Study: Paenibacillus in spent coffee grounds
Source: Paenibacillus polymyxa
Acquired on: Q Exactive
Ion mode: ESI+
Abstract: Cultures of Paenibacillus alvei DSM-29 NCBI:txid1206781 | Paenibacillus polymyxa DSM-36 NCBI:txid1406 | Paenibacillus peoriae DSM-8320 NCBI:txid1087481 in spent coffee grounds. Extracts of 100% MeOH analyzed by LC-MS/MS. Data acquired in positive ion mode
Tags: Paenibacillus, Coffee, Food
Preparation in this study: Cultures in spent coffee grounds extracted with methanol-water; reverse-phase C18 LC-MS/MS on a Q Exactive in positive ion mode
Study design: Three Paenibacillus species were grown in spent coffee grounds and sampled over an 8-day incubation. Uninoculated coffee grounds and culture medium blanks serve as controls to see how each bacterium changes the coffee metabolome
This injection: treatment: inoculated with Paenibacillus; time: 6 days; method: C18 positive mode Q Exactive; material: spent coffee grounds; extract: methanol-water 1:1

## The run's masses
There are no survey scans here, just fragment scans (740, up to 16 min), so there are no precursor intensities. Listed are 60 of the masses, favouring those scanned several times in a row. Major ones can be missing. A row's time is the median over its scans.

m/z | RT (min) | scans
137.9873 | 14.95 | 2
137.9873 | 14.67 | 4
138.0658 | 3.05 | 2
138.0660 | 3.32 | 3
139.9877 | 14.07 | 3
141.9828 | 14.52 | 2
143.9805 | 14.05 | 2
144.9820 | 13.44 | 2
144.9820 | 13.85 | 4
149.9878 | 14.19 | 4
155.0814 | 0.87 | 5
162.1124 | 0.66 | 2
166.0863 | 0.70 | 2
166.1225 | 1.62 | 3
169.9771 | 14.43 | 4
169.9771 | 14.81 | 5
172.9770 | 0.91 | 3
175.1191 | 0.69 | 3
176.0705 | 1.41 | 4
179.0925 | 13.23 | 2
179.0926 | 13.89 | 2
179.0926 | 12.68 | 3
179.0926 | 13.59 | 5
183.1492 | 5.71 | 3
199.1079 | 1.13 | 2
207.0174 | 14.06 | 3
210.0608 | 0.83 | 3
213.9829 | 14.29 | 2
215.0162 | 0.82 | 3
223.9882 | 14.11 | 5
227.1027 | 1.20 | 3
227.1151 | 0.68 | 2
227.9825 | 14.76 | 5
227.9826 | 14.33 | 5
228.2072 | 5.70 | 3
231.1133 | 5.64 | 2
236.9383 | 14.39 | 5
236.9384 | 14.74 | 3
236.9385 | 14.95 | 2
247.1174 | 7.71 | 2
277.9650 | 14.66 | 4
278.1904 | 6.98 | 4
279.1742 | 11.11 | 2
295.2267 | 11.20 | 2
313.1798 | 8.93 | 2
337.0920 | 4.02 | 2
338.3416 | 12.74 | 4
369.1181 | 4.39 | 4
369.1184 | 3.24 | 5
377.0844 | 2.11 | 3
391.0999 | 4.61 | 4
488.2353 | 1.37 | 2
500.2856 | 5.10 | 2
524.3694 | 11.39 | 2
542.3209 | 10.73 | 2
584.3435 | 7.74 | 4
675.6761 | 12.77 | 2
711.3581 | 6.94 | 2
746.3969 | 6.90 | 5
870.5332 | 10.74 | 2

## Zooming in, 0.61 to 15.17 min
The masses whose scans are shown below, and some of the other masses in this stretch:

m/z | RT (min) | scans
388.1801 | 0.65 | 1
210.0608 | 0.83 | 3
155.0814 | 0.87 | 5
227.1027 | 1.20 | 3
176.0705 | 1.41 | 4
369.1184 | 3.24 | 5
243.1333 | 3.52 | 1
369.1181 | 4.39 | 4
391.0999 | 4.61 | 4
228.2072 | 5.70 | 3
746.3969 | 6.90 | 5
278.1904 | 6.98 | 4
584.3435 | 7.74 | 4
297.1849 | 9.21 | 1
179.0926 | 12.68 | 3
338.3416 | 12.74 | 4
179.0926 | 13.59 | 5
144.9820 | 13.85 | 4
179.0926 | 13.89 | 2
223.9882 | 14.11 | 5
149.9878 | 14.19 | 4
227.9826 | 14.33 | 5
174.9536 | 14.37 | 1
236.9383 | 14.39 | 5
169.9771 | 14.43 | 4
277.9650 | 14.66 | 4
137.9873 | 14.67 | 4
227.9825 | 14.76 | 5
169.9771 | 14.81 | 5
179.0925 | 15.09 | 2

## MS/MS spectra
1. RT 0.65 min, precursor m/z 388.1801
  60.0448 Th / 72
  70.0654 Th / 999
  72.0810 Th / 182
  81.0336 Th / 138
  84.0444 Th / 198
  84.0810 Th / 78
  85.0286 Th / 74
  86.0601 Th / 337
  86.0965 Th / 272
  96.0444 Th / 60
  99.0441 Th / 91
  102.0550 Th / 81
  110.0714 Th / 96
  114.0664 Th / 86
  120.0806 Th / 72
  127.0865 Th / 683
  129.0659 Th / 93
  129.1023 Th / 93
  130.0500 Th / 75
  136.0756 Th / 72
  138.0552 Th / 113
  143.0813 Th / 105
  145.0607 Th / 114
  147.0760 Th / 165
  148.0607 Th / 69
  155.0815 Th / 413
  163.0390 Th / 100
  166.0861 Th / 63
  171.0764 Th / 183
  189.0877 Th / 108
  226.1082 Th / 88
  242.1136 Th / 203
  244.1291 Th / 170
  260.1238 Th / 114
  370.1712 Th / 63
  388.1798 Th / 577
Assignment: Small ions: 171.0764 C7H11N2O3+, 155.0815 C7H11N2O2+, 148.0607 C5H10NO4+, 147.0760 C5H11N2O3+, 145.0607 C5H9N2O3+, 143.0813 C6H11N2O2+, 138.0552 C7H8NO2+, 136.0756 C8H10NO+, 130.0500 C5H8NO3+, 129.1023 C6H13N2O+, 129.0659 C5H9N2O2+, 127.0865 C6H11N2O+, 120.0806 C8H10N+, 114.0664 C4H8N3O+, 110.0714 C5H8N3+, 102.0550 C4H8NO2+, 99.0441 C5H7O2+, 96.0444 C5H6NO+, 86.0965 C5H12N+, 86.0601 C4H8NO+, 85.0286 C4H5O2+, 84.0810 C5H10N+, 84.0444 C4H6NO+, 81.0336 C5H5O+, 72.0810 C4H10N+, 70.0654 C4H8N+, 60.0448 C2H6NO+. Possible markers: 86.0965 (leucine or isoleucine immonium), 84.0444 (glutamate or glutamine fragment), 70.0654 (proline immonium).

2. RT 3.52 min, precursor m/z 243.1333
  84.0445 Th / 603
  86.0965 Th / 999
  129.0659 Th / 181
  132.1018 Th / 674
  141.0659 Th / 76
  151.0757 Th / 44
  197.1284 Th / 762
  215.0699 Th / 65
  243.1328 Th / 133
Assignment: C11H19N2O4+; most likely C11H18N2O4 as [M+H]+. No structure assigned. Likely class: Carboxylic acids and derivatives.
Annotated peaks: 84.0445 = C4H6NO+ | 86.0965 = C5H12N+ | 129.0659 = C5H9N2O2+ | 132.1018 = C6H14NO2+ | 141.0659 = C6H9N2O2+ | 151.0757 = C9H11O2+ (C2H8N2O2 lost) | 197.1284 = C10H17N2O2+ (CH2O2 lost) | 243.1328 = precursor
Structure candidates for C11H18N2O4 [M+H]+, most likely first: 3-(5-butan-2-yl-3,6-dioxopiperazin-2-yl)propanoic acid, CCC(C)C1NC(=O)C(CCC(=O)O)NC1=O, p=0.07 | PyroglutamylIsoleucine, CCC(C)C(NC(=O)C1CCC(=O)N1)C(=O)O, p=0.06 | Pyroglutamylleucine, CC(C)CC(NC(=O)C1CCC(=O)N1)C(=O)O, p=0.05 | none of these, p=0.82

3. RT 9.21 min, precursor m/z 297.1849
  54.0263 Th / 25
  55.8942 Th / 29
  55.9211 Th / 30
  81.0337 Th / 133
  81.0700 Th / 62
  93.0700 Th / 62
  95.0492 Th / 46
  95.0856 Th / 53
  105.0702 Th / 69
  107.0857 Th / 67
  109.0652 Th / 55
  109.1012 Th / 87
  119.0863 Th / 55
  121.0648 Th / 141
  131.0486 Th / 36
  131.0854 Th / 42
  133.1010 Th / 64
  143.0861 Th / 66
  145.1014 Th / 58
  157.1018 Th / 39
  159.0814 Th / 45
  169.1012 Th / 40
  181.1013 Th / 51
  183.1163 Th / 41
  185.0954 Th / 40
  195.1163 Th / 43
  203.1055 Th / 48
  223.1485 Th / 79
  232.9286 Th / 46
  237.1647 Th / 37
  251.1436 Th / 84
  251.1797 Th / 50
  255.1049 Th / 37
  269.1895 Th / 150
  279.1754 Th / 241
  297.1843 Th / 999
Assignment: The ion is C20H25O2+.
Annotated peaks: 81.0337 = C5H5O+ | 81.0700 = C6H9+ | 93.0700 = C7H9+ | 95.0492 = C6H7O+ | 95.0856 = C7H11+ | 105.0702 = C8H9+ | 107.0857 = C8H11+ | 109.0652 = C7H9O+ | 109.1012 = C8H13+ | 119.0863 = C9H11+ | 121.0648 = C8H9O+ | 131.0486 = C9H7O+ | 131.0854 = C10H11+ | 133.1010 = C10H13+ | 143.0861 = C11H11+ | 145.1014 = C11H13+ | 157.1018 = C12H13+ | 159.0814 = C11H11O+ | 169.1012 = C13H13+ | 181.1013 = C14H13+ | 183.1163 = C14H15+ | 185.0954 = C13H13O+ | 195.1163 = C15H15+ | 223.1485 = C17H19+ (C3H6O2 lost) | 251.1436 = C18H19O+ (C2H6O lost) | 251.1797 = C19H23+ (CH2O2 lost) | 269.1895 = C19H25O+ (CO lost) | 297.1843 = precursor

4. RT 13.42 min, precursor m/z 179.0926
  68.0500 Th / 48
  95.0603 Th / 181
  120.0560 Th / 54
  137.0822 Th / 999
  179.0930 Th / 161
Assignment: The ion is C8H11N4O+.
Annotated peaks: 68.0500 = C4H6N+ | 95.0603 = C5H7N2+ (C3H4N2O lost) | 120.0560 = C6H6N3+ (C2H5NO lost) | 137.0822 = C6H9N4+ (C2H2O lost) | 179.0930 = precursor

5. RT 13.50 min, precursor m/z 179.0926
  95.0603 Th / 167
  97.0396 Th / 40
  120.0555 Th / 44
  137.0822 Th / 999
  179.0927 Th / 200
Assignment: The ion is C8H11N4O+.
Annotated peaks: 95.0603 = C5H7N2+ (C3H4N2O lost) | 97.0396 = C4H5N2O+ (C4H6N2 lost) | 120.0555 = C6H6N3+ (C2H5NO lost) | 137.0822 = C6H9N4+ (C2H2O lost) | 179.0927 = precursor

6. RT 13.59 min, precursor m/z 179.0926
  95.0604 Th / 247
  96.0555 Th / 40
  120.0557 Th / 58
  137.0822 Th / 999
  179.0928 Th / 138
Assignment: The ion is C8H11N4O+.
Annotated peaks: 95.0604 = C5H7N2+ (C3H4N2O lost) | 96.0555 = C4H6N3+ (C4H5NO lost) | 120.0557 = C6H6N3+ (C2H5NO lost) | 137.0822 = C6H9N4+ (C2H2O lost) | 179.0928 = precursor

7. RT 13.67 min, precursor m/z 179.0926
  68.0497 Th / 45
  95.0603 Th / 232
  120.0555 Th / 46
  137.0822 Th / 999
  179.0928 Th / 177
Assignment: The ion is C8H11N4O+.
Annotated peaks: 68.0497 = C4H6N+ | 95.0603 = C5H7N2+ (C3H4N2O lost) | 120.0555 = C6H6N3+ (C2H5NO lost) | 137.0822 = C6H9N4+ (C2H2O lost) | 179.0928 = precursor

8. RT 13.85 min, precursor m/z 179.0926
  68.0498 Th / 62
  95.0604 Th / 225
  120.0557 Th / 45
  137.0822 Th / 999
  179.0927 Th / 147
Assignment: The ion is C8H11N4O+.
Annotated peaks: 68.0498 = C4H6N+ | 95.0604 = C5H7N2+ (C3H4N2O lost) | 120.0557 = C6H6N3+ (C2H5NO lost) | 137.0822 = C6H9N4+ (C2H2O lost) | 179.0927 = precursor

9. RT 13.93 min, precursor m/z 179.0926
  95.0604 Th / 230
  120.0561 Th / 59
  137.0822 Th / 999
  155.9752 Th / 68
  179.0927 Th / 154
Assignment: C8H11N4O+; most likely C8H10N4O as [M+H]+. No structure assigned.
Annotated peaks: 95.0604 = C5H7N2+ (C3H4N2O lost) | 120.0561 = C6H6N3+ (C2H5NO lost) | 137.0822 = C6H9N4+ (C2H2O lost) | 179.0927 = precursor

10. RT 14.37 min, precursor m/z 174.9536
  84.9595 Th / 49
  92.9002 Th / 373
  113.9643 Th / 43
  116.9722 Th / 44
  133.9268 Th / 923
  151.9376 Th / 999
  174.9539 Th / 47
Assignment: Likely inorganic or metal-containing ion.

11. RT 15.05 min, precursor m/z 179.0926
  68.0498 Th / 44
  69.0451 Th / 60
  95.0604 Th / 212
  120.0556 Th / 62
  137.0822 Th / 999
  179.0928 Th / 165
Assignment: The ion is C8H11N4O+.
Annotated peaks: 68.0498 = C4H6N+ | 69.0451 = C3H5N2+ | 95.0604 = C5H7N2+ (C3H4N2O lost) | 120.0556 = C6H6N3+ (C2H5NO lost) | 137.0822 = C6H9N4+ (C2H2O lost) | 179.0928 = precursor

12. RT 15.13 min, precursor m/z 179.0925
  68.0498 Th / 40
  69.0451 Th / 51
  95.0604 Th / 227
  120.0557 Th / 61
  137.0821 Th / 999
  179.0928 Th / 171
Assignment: The ion is C8H11N4O+.
Annotated peaks: 68.0498 = C4H6N+ | 69.0451 = C3H5N2+ | 95.0604 = C5H7N2+ (C3H4N2O lost) | 120.0557 = C6H6N3+ (C2H5NO lost) | 137.0821 = C6H9N4+ (C2H2O lost) | 179.0928 = precursor

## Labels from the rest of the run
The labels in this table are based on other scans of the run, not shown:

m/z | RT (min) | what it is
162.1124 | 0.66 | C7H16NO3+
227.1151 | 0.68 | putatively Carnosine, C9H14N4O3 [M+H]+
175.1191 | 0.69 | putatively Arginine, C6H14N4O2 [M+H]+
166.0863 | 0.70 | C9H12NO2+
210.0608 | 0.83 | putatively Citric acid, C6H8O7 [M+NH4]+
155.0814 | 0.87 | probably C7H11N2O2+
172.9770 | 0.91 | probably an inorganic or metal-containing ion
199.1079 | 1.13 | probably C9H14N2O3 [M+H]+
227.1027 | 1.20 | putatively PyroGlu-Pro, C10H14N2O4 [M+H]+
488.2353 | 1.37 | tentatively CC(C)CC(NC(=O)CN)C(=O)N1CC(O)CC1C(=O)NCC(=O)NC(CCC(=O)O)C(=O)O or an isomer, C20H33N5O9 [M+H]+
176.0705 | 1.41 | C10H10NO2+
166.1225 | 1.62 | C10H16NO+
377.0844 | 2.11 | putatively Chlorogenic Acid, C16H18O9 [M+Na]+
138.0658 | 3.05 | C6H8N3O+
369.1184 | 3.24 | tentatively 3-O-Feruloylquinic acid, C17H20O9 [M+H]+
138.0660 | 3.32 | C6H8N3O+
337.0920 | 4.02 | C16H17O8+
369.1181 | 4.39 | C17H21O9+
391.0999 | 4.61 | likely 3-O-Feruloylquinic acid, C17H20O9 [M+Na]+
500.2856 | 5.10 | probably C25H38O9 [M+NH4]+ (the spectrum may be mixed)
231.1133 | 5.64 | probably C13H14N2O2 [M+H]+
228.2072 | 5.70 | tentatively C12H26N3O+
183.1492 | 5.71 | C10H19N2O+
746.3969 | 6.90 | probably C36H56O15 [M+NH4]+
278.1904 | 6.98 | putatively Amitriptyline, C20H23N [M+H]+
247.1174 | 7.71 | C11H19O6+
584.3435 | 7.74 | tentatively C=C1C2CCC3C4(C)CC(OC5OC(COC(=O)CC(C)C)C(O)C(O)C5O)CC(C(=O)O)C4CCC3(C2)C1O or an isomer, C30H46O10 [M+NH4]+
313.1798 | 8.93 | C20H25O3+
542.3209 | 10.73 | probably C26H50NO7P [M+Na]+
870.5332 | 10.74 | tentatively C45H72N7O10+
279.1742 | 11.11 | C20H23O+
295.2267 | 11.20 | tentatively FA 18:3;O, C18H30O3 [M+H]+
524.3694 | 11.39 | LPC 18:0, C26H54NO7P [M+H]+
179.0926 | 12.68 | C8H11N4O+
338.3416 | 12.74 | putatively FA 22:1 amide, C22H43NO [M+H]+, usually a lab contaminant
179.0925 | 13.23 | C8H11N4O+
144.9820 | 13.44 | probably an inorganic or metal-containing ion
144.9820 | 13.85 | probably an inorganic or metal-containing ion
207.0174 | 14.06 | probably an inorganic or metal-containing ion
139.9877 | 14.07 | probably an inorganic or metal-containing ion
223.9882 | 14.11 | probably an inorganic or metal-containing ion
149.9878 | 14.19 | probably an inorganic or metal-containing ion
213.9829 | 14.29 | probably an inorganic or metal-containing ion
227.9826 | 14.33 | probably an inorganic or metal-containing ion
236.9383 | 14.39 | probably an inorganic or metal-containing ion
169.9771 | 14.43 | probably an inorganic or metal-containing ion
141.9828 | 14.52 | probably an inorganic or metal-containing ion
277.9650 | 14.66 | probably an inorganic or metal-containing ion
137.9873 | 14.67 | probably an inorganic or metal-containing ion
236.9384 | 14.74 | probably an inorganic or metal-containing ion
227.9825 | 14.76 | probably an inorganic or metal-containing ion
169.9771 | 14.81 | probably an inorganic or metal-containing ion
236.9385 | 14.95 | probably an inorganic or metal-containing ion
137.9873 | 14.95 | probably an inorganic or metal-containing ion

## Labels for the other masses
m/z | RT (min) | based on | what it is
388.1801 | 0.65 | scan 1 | unassigned
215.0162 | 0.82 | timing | probably [M+Na]+ of the molecule that gives 210.0608 (putatively Citric acid)
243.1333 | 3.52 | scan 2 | probably C11H18N2O4 [M+H]+
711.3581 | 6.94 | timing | probably [M+H-H2O]+ of the molecule that gives 746.3969 (C36H56O15)
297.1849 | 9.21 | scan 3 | C20H25O2+
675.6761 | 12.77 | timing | probably [2M+H]+ of the molecule that gives 338.3416 (putatively FA 22:1 amide), usually a lab contaminant
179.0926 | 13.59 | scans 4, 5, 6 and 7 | C8H11N4O+
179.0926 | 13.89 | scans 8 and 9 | probably C8H10N4O [M+H]+
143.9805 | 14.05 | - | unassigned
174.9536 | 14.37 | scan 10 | probably an inorganic or metal-containing ion
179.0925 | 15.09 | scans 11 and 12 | C8H11N4O+

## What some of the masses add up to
- At 0.83 min, 2 masses probably come from one molecule, putatively Citric acid (C6H8O7): 210.0608 [M+NH4]+ and 215.0162 [M+Na]+.
- At 6.90 min, 2 masses probably come from one molecule, C36H56O15: 746.3969 [M+NH4]+ and 711.3581 [M+H-H2O]+.
- At 12.74 min, 2 masses probably come from one molecule, putatively FA 22:1 amide (C22H43NO), usually a lab contaminant: 338.3416 [M+H]+ and 675.6761 [2M+H]+.